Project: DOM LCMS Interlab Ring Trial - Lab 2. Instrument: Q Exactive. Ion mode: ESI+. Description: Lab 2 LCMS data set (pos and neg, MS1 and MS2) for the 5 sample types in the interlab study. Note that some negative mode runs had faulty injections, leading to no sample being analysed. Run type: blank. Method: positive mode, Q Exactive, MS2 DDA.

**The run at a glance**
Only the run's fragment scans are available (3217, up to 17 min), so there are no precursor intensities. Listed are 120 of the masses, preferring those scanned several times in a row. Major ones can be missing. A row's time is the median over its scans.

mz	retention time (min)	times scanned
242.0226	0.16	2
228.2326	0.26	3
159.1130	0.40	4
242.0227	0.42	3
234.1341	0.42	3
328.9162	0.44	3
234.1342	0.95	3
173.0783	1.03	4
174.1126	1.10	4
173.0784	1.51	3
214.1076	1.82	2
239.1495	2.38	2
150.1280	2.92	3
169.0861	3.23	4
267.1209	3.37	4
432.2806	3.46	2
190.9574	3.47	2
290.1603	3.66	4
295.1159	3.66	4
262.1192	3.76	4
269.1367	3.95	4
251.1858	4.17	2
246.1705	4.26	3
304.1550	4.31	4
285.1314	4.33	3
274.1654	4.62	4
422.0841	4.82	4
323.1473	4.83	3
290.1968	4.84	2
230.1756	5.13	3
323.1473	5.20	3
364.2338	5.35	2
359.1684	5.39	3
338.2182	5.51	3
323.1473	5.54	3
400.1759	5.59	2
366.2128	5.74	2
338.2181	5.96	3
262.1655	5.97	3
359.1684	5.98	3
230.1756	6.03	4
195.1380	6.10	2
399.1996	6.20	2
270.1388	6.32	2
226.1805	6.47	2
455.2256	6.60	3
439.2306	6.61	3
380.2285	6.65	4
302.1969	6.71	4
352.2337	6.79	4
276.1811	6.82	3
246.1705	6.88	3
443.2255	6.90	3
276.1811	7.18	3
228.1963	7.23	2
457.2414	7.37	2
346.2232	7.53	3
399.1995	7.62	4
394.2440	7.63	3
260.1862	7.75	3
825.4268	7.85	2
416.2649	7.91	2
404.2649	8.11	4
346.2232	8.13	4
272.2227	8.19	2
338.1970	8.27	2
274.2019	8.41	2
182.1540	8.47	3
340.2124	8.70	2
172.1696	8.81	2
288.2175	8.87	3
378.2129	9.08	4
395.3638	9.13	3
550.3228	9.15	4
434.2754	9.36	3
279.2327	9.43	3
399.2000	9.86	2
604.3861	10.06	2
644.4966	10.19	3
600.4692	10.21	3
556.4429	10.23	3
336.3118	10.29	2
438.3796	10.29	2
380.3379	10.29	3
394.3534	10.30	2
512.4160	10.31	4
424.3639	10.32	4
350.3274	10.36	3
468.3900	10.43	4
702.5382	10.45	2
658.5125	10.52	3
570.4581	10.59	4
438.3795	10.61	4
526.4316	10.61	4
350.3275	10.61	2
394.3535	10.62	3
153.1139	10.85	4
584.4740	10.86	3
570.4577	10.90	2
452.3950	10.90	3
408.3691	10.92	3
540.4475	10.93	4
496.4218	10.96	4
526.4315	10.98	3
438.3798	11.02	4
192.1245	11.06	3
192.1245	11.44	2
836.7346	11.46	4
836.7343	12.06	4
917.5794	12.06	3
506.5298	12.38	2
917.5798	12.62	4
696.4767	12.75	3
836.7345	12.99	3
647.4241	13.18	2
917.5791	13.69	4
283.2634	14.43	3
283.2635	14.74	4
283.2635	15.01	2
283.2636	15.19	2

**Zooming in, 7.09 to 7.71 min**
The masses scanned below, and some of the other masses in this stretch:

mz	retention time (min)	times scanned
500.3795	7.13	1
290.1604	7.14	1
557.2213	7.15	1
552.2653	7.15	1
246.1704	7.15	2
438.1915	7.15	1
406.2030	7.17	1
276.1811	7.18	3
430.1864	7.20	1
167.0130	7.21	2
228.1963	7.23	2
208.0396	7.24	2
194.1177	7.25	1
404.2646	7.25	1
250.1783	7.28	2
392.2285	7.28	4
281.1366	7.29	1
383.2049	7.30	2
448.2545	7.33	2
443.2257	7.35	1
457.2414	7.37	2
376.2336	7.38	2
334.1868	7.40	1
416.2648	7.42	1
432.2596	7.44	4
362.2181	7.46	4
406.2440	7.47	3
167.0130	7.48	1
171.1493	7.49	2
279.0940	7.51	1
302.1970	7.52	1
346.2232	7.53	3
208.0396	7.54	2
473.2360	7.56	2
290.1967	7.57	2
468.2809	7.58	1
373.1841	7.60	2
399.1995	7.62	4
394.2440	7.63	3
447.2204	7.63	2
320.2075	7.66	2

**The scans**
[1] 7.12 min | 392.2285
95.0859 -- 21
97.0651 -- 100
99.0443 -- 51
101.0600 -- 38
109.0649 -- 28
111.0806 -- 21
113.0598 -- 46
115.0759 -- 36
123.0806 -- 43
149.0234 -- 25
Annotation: Tentative composition C18H34NO8+.
Peak assignments:
95.0859 = C7H11+
97.0651 = C6H9O+
99.0443 = C5H7O2+
101.0600 = C5H9O2+
109.0649 = C7H9O+
111.0806 = C7H11O+
113.0598 = C6H9O2+
115.0759 = C6H11O2+
149.0234 = C8H5O3+

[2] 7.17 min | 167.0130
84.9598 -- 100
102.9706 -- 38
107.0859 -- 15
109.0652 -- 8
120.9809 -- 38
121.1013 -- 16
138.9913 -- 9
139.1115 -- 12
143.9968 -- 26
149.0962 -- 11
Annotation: Reads as inorganic or metal-containing ion. This scan alone may not settle the call.

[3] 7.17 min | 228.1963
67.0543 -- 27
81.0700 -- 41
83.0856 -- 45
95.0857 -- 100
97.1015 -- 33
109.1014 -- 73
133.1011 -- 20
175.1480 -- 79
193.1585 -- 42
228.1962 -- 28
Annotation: The ion is C13H26NO2+. Class: Fatty Acyls.
Peak assignments:
67.0543 = C5H7+
81.0700 = C6H9+
83.0856 = C6H11+
95.0857 = C7H11+
97.1015 = C7H13+
109.1014 = C8H13+
133.1011 = C10H13+
175.1480 = C13H19+
193.1585 = C13H21O+
228.1962 = precursor

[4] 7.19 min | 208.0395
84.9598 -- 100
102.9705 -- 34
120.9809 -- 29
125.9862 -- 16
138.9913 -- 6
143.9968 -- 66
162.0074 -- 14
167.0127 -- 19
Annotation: Probably not a sample metabolite as such: calcium adduct ion, CaC7H10N3O2+.

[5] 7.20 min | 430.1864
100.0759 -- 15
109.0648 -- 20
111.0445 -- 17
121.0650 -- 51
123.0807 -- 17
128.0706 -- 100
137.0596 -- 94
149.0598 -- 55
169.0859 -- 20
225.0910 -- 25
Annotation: C23H28NO7+; most likely C23H27NO7 as [M+H]+. No structure assigned.
Peak assignments:
100.0759 = C5H10NO+
109.0648 = C7H9O+
111.0445 = C6H7O2+
121.0650 = C8H9O+
128.0706 = C6H10NO2+
137.0596 = C8H9O2+
149.0598 = C9H9O2+
169.0859 = C9H13O3+
225.0910 = C15H13O2+

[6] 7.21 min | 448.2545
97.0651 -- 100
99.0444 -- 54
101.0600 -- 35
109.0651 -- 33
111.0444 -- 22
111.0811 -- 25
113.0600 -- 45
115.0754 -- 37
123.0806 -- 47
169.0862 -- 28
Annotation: Candidate ion formulas, none certain: C21H38NO9+ 0.85. Assuming C21H38NO9+: peaks explained: 169.0862 C9H13O3+, 115.0754 C6H11O2+, 113.0600 C6H9O2+, 111.0811 C7H11O+, 111.0444 C6H7O2+, 109.0651 C7H9O+, 101.0600 C5H9O2+, 99.0444 C5H7O2+, 97.0651 C6H9O+. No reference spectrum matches.

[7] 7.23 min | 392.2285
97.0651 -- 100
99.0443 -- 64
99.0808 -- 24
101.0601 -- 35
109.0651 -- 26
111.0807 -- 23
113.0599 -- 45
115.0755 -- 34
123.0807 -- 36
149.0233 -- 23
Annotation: Tentative composition C18H34NO8+.
Peak assignments:
97.0651 = C6H9O+
99.0443 = C5H7O2+
99.0808 = C6H11O+
101.0601 = C5H9O2+
109.0651 = C7H9O+
111.0807 = C7H11O+
113.0599 = C6H9O2+
115.0755 = C6H11O2+
149.0233 = C8H5O3+

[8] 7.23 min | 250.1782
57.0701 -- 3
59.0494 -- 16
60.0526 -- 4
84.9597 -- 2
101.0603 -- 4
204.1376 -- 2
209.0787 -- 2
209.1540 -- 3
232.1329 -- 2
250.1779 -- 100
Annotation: Tentatively 13-aminotridec-8-enoic acid, NCCCCC=CCCCCCCC(=O)O or a related isomer (C13H25NO2, [M+Na]+). Class: Fatty Acyls. Another ion of the same compound would help confirm this.
Peak assignments:
57.0701 = C4H9+
59.0494 = C3H7O+
101.0603 = C5H9O2+
209.1540 = C13H21O2+
250.1779 = precursor

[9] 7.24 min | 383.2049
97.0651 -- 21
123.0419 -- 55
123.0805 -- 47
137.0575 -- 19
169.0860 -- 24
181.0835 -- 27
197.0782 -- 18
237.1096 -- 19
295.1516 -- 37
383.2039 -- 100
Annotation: [M+Na]+ of C18H32O7; best candidate, uncertain: Tributyl citrate, CCCCOC(=O)CC(O)(CC(=O)OCCCC)C(=O)OCCCC. This spectrum alone may not be enough to confirm it.
Peak assignments:
97.0651 = C6H9O+
123.0419 = C5H8NaO2+
137.0575 = C6H10NaO2+
169.0860 = C9H13O3+
181.0835 = C8H14NaO3+
197.0782 = C8H14NaO4+
237.1096 = C11H18NaO4+
295.1516 = C14H24NaO5+
383.2039 = precursor
Chance of each structure for C18H32O7 [M+Na]+:
Tributyl citrate, CCCCOC(=O)CC(O)(CC(=O)OCCCC)C(=O)OCCCC 51%
something else 49%

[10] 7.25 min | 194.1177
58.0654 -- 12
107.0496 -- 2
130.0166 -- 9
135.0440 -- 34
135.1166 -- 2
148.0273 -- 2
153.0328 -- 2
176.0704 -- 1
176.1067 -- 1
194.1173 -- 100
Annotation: Tentatively (4-carboxyphenyl)methyl-trimethylazanium, C[N+](C)(C)Cc1ccc(C(=O)O)cc1 or a related isomer (C11H16NO2, [M]+).
Peak assignments:
58.0654 = C3H8N+
107.0496 = C7H7O+
135.0440 = C8H7O2+
135.1166 = C10H15+
176.1067 = C11H14NO+
194.1173 = precursor
Chance of each structure for C11H16NO2 [M]+:
(4-carboxyphenyl)methyl-trimethylazanium, C[N+](C)(C)Cc1ccc(C(=O)O)cc1 33%
(3-carboxyphenyl)methyl-trimethylazanium, C[N+](C)(C)Cc1cccc(C(=O)O)c1 6%
something else 61%

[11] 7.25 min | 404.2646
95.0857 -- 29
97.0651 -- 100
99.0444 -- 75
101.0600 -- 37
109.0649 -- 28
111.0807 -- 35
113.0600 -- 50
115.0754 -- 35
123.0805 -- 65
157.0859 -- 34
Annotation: C20H38NO7+; most likely C20H34O7 as [M+NH4]+. No structure assigned.
Peak assignments:
95.0857 = C7H11+
97.0651 = C6H9O+
99.0444 = C5H7O2+
101.0600 = C5H9O2+
109.0649 = C7H9O+
111.0807 = C7H11O+
113.0600 = C6H9O2+
115.0754 = C6H11O2+
157.0859 = C8H13O3+

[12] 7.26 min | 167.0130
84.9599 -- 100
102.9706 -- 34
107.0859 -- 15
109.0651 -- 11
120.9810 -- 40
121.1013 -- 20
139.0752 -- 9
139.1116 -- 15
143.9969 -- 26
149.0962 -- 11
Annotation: Reads as inorganic or metal-containing ion. This scan alone may not settle the call.

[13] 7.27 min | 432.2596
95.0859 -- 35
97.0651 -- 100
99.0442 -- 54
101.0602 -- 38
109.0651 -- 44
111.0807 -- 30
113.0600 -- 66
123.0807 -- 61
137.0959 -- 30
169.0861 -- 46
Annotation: C21H38NO8+; most likely C21H34O8 as [M+NH4]+. No structure assigned.
Peak assignments:
95.0859 = C7H11+
97.0651 = C6H9O+
99.0442 = C5H7O2+
101.0602 = C5H9O2+
109.0651 = C7H9O+
111.0807 = C7H11O+
113.0600 = C6H9O2+
169.0861 = C9H13O3+

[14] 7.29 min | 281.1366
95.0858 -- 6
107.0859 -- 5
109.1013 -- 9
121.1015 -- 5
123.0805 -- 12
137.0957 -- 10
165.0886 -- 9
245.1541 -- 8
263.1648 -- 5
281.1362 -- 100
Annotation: C13H22NaO5+; most likely C13H22O5 as [M+Na]+. No structure assigned. Another ion of the same compound would help confirm this.
Peak assignments:
95.0858 = C7H11+
107.0859 = C8H11+
109.1013 = C8H13+
165.0886 = C8H14NaO2+
281.1362 = precursor

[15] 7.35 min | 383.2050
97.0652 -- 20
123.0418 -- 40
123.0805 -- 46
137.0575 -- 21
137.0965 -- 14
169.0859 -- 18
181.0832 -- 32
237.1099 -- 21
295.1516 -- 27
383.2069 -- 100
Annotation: By mass alone: 97.0652 C6H9O+. Candidate ion formulas, none certain: C18H32NaO7+ 0.23. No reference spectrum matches.

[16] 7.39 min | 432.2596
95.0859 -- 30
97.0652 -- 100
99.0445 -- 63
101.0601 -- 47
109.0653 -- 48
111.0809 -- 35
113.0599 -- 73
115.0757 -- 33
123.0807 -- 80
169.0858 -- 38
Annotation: C21H38NO8+; most likely C21H34O8 as [M+NH4]+. No structure assigned.
Peak assignments:
95.0859 = C7H11+
97.0652 = C6H9O+
99.0445 = C5H7O2+
101.0601 = C5H9O2+
109.0653 = C7H9O+
111.0809 = C7H11O+
113.0599 = C6H9O2+
115.0757 = C6H11O2+
169.0858 = C9H13O3+

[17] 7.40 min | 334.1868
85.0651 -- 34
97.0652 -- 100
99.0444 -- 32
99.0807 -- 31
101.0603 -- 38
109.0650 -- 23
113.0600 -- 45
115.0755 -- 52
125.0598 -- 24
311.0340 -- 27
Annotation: C15H28NO7+; most likely C15H24O7 as [M+NH4]+. No structure assigned.
Peak assignments:
85.0651 = C5H9O+
97.0652 = C6H9O+
99.0444 = C5H7O2+
99.0807 = C6H11O+
101.0603 = C5H9O2+
109.0650 = C7H9O+
113.0600 = C6H9O2+
115.0755 = C6H11O2+
125.0598 = C7H9O2+

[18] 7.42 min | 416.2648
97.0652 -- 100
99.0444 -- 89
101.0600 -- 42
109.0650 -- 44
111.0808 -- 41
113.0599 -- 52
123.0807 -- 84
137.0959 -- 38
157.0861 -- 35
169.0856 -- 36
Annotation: C21H38NO7+; most likely C21H34O7 as [M+NH4]+. No structure assigned.
Peak assignments:
97.0652 = C6H9O+
99.0444 = C5H7O2+
101.0600 = C5H9O2+
109.0650 = C7H9O+
111.0808 = C7H11O+
113.0599 = C6H9O2+
157.0861 = C8H13O3+
169.0856 = C9H13O3+

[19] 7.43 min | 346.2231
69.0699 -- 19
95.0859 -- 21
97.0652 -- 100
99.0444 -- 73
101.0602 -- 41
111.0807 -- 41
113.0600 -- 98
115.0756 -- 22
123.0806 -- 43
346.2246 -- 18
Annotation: The ion is C17H32NO6+.
Peak assignments:
69.0699 = C5H9+
95.0859 = C7H11+
97.0652 = C6H9O+
99.0444 = C5H7O2+
101.0602 = C5H9O2+
111.0807 = C7H11O+
113.0600 = C6H9O2+
115.0756 = C6H11O2+
346.2246 = precursor

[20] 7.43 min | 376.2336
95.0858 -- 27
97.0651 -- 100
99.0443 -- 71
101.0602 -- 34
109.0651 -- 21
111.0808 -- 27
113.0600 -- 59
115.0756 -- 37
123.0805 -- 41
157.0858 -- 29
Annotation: Tentative composition C18H34NO7+.
Peak assignments:
95.0858 = C7H11+
97.0651 = C6H9O+
99.0443 = C5H7O2+
101.0602 = C5H9O2+
109.0651 = C7H9O+
111.0808 = C7H11O+
113.0600 = C6H9O2+
115.0756 = C6H11O2+
157.0858 = C8H13O3+
Chance of each structure for C18H30O7 [M+NH4]+:
COC(=O)C=C(C)C(O)C1OCC(CC=CC(C)C(C)O)C(O)C1O 6%
COC(=O)C=C(C)CC1OCC(O)(CC=CC(C)C(C)O)C(O)C1O 4%
COC(=O)C=C(C)CC1OCC(C2OC2CC(C)C(C)O)C(O)C1O 3%
something else 87%

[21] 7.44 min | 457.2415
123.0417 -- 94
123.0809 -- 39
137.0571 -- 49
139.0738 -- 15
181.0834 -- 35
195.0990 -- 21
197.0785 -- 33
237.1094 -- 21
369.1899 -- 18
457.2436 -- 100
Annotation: Candidate ion formulas, none certain: C21H38NaO9+ 0.19. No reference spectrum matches.

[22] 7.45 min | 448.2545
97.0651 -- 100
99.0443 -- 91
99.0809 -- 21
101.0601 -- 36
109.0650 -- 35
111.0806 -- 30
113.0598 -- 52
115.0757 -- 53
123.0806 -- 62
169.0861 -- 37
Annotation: Tentative composition C21H38NO9+. Another ion of the same compound would help confirm this.
Peak assignments:
97.0651 = C6H9O+
99.0443 = C5H7O2+
99.0809 = C6H11O+
101.0601 = C5H9O2+
109.0650 = C7H9O+
111.0806 = C7H11O+
113.0598 = C6H9O2+
115.0757 = C6H11O2+
169.0861 = C9H13O3+

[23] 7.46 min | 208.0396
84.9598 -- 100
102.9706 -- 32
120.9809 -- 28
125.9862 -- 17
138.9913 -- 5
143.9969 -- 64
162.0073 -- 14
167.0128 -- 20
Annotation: Probably not a sample metabolite as such: calcium adduct ion, CaC7H10N3O2+.

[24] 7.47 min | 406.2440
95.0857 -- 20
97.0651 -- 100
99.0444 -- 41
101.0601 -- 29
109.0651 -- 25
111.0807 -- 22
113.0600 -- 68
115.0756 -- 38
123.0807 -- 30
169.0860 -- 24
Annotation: C19H36NO8+; most likely C19H32O8 as [M+NH4]+. No structure assigned.
Peak assignments:
95.0857 = C7H11+
97.0651 = C6H9O+
99.0444 = C5H7O2+
101.0601 = C5H9O2+
109.0651 = C7H9O+
111.0807 = C7H11O+
113.0600 = C6H9O2+
115.0756 = C6H11O2+
169.0860 = C9H13O3+

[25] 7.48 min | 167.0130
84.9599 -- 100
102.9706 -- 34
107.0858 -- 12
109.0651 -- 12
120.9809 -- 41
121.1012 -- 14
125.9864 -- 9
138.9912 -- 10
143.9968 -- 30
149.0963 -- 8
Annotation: Reads as inorganic or metal-containing ion. This scan alone may not settle the call.

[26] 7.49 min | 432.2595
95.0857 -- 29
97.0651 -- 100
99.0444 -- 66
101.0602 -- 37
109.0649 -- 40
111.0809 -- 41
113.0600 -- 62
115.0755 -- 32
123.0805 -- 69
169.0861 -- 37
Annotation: C21H38NO8+; most likely C21H34O8 as [M+NH4]+. No structure assigned.
Peak assignments:
95.0857 = C7H11+
97.0651 = C6H9O+
99.0444 = C5H7O2+
101.0602 = C5H9O2+
109.0649 = C7H9O+
111.0809 = C7H11O+
113.0600 = C6H9O2+
115.0755 = C6H11O2+
169.0861 = C9H13O3+

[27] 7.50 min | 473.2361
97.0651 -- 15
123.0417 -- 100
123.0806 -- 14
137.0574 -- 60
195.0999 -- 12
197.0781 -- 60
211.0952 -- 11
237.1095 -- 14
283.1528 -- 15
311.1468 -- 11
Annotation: Tentative composition C21H38NaO10+. Another ion of the same compound would help confirm this.
Peak assignments:
97.0651 = C6H9O+
123.0417 = C5H8NaO2+
137.0574 = C6H10NaO2+
195.0999 = C9H16NaO3+
197.0781 = C8H14NaO4+
211.0952 = C9H16NaO4+
237.1095 = C11H18NaO4+
283.1528 = C13H24NaO5+
311.1468 = C14H24NaO6+

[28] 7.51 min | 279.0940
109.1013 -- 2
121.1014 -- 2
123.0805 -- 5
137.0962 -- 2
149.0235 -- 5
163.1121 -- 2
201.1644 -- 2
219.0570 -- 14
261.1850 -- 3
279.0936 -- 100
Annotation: Formula: undetermined. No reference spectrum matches.

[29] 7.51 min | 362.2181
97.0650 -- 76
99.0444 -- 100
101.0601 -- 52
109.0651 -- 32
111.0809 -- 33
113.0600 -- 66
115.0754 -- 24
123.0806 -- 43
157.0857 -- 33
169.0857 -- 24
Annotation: C17H32NO7+; most likely C17H28O7 as [M+NH4]+. No structure assigned.
Peak assignments:
97.0650 = C6H9O+
99.0444 = C5H7O2+
101.0601 = C5H9O2+
109.0651 = C7H9O+
111.0809 = C7H11O+
113.0600 = C6H9O2+
115.0754 = C6H11O2+
157.0857 = C8H13O3+
169.0857 = C9H13O3+

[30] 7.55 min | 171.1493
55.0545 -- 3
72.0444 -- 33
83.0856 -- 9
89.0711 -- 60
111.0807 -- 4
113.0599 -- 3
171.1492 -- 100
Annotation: C9H19N2O+; most likely C9H18N2O as [M+H]+. No structure assigned.
Peak assignments:
55.0545 = C4H7+
72.0444 = C3H6NO+
83.0856 = C6H11+
89.0711 = C3H9N2O+
111.0807 = C7H11O+
171.1492 = precursor
Chance of each structure for C9H18N2O [M+H]+:
3-Cyclohexyl-1,1-dimethylurea, CN(C)C(=O)NC1CCCCC1 28%
something else 72%

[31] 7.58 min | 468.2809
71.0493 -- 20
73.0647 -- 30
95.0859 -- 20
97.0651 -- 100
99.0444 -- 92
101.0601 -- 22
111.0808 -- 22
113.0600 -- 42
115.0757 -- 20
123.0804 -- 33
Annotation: The ion is C21H42NO10+. Another ion of the same compound would help confirm this.
Peak assignments:
71.0493 = C4H7O+
73.0647 = C4H9O+
95.0859 = C7H11+
97.0651 = C6H9O+
99.0444 = C5H7O2+
101.0601 = C5H9O2+
111.0808 = C7H11O+
113.0600 = C6H9O2+
115.0757 = C6H11O2+

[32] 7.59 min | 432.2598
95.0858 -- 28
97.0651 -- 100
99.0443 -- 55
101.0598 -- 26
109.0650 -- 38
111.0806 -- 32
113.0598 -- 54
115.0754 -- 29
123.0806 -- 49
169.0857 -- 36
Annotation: C21H38NO8+; most likely C21H34O8 as [M+NH4]+. No structure assigned.
Peak assignments:
95.0858 = C7H11+
97.0651 = C6H9O+
99.0443 = C5H7O2+
101.0598 = C5H9O2+
109.0650 = C7H9O+
111.0806 = C7H11O+
113.0598 = C6H9O2+
115.0754 = C6H11O2+
169.0857 = C9H13O3+

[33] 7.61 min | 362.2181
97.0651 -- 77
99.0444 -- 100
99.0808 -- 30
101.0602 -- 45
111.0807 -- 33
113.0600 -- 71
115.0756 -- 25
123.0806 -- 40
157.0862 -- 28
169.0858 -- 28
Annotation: C17H32NO7+; most likely C17H28O7 as [M+NH4]+. No structure assigned.
Peak assignments:
97.0651 = C6H9O+
99.0444 = C5H7O2+
99.0808 = C6H11O+
101.0602 = C5H9O2+
111.0807 = C7H11O+
113.0600 = C6H9O2+
115.0756 = C6H11O2+
157.0862 = C8H13O3+
169.0858 = C9H13O3+

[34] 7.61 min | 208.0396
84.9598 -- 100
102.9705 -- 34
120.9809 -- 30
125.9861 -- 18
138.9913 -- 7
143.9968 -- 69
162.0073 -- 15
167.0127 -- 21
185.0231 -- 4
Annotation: Probably not a sample metabolite as such: calcium adduct ion, CaC7H10N3O2+.

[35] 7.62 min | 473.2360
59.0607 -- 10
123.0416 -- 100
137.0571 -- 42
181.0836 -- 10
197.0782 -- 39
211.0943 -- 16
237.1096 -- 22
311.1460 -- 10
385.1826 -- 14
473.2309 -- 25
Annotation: By mass alone: 59.0607 C2H7N2+. Candidate ion formulas, none certain: C21H38NaO10+ 0.32. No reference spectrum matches.

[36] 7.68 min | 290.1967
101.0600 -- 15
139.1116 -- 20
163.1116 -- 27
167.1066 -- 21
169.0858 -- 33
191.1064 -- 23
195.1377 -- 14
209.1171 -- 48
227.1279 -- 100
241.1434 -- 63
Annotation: C14H28NO5+; most likely C14H24O5 as [M+NH4]+. No structure assigned.
Peak assignments:
101.0600 = C5H9O2+
139.1116 = C9H15O+
163.1116 = C11H15O+
191.1064 = C12H15O2+
195.1377 = C12H19O2+
209.1171 = C12H17O3+
227.1279 = C12H19O4+
241.1434 = C13H21O4+

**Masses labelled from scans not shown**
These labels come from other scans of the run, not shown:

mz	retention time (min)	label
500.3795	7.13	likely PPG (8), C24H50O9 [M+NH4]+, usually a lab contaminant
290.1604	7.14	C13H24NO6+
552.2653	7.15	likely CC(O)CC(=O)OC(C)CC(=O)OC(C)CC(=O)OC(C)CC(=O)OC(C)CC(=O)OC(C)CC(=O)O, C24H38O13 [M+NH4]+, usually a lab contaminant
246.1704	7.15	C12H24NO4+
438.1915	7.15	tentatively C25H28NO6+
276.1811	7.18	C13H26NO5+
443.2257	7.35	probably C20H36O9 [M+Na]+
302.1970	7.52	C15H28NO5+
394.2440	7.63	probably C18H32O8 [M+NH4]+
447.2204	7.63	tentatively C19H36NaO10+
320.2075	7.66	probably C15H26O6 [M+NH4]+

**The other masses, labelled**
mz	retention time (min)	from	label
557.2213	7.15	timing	probably [M+Na]+ of the molecule that gives 552.2653 (C24H38O13), usually a lab contaminant
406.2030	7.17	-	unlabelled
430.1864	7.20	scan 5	probably C23H27NO7 [M+H]+
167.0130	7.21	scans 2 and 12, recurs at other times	probably an inorganic or metal-containing ion (perhaps background, or a peak's tail)
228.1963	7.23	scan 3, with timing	probably [M+H]+ of the molecule that gives 250.1783 (tentatively 13-aminotridec-8-enoic acid or an isomer)
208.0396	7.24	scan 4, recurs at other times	probably a calcium adduct ion (perhaps background, or a peak's tail)
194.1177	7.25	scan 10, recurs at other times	tentatively (4-carboxyphenyl)methyl-trimethylazanium or an isomer, C11H16NO2 [M]+, usually a lab contaminant (perhaps background, or a peak's tail)
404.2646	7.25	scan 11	probably C20H34O7 [M+NH4]+
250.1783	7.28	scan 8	tentatively 13-aminotridec-8-enoic acid or an isomer, C13H25NO2 [M+Na]+
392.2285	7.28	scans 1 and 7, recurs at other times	tentatively C18H34NO8+ (perhaps background, or a peak's tail)
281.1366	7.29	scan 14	probably C13H22O5 [M+Na]+
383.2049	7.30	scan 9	tentatively Tributyl citrate, C18H32O7 [M+Na]+, usually a lab contaminant
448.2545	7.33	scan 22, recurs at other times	tentatively C21H38NO9+ (perhaps background, or a peak's tail)
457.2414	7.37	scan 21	unlabelled
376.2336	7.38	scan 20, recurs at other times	tentatively C18H34NO7+ (perhaps background, or a peak's tail)
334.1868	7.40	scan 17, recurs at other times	probably C15H24O7 [M+NH4]+ (perhaps background, or a peak's tail)
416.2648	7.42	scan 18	probably C21H34O7 [M+NH4]+
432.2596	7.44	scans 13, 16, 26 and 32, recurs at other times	probably C21H34O8 [M+NH4]+ (perhaps background, or a peak's tail)
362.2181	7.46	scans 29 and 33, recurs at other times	probably C17H28O7 [M+NH4]+ (perhaps background, or a peak's tail)
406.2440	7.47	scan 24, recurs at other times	probably C19H32O8 [M+NH4]+ (perhaps background, or a peak's tail)
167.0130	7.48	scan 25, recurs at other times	probably an inorganic or metal-containing ion (perhaps background, or a peak's tail)
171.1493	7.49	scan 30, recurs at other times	probably C9H18N2O [M+H]+ (perhaps background, or a peak's tail)
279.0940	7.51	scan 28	unlabelled
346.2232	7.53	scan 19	C17H32NO6+
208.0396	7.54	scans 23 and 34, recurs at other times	probably a calcium adduct ion (perhaps background, or a peak's tail)
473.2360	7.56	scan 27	tentatively C21H38NaO10+
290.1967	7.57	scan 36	probably C14H24O5 [M+NH4]+
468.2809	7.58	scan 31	probably C21H42NO10+
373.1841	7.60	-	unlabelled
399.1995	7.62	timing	probably [M+Na]+ of the molecule that gives 394.2440 (C18H32O8)

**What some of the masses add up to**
- At 7.15 min, 2 masses probably come from one molecule, likely CC(O)CC(=O)OC(C)CC(=O)OC(C)CC(=O)OC(C)CC(=O)OC(C)CC(=O)OC(C)CC(=O)O (C24H38O13), usually a lab contaminant: 552.2653 [M+NH4]+ and 557.2213 [M+Na]+.
- At 7.28 min, 2 masses probably come from one molecule, tentatively 13-aminotridec-8-enoic acid or an isomer (C13H25NO2): 250.1783 [M+Na]+ and 228.1963 [M+H]+.
- At 7.63 min, 2 masses probably come from one molecule, C18H32O8: 394.2440 [M+NH4]+ and 399.1995 [M+Na]+.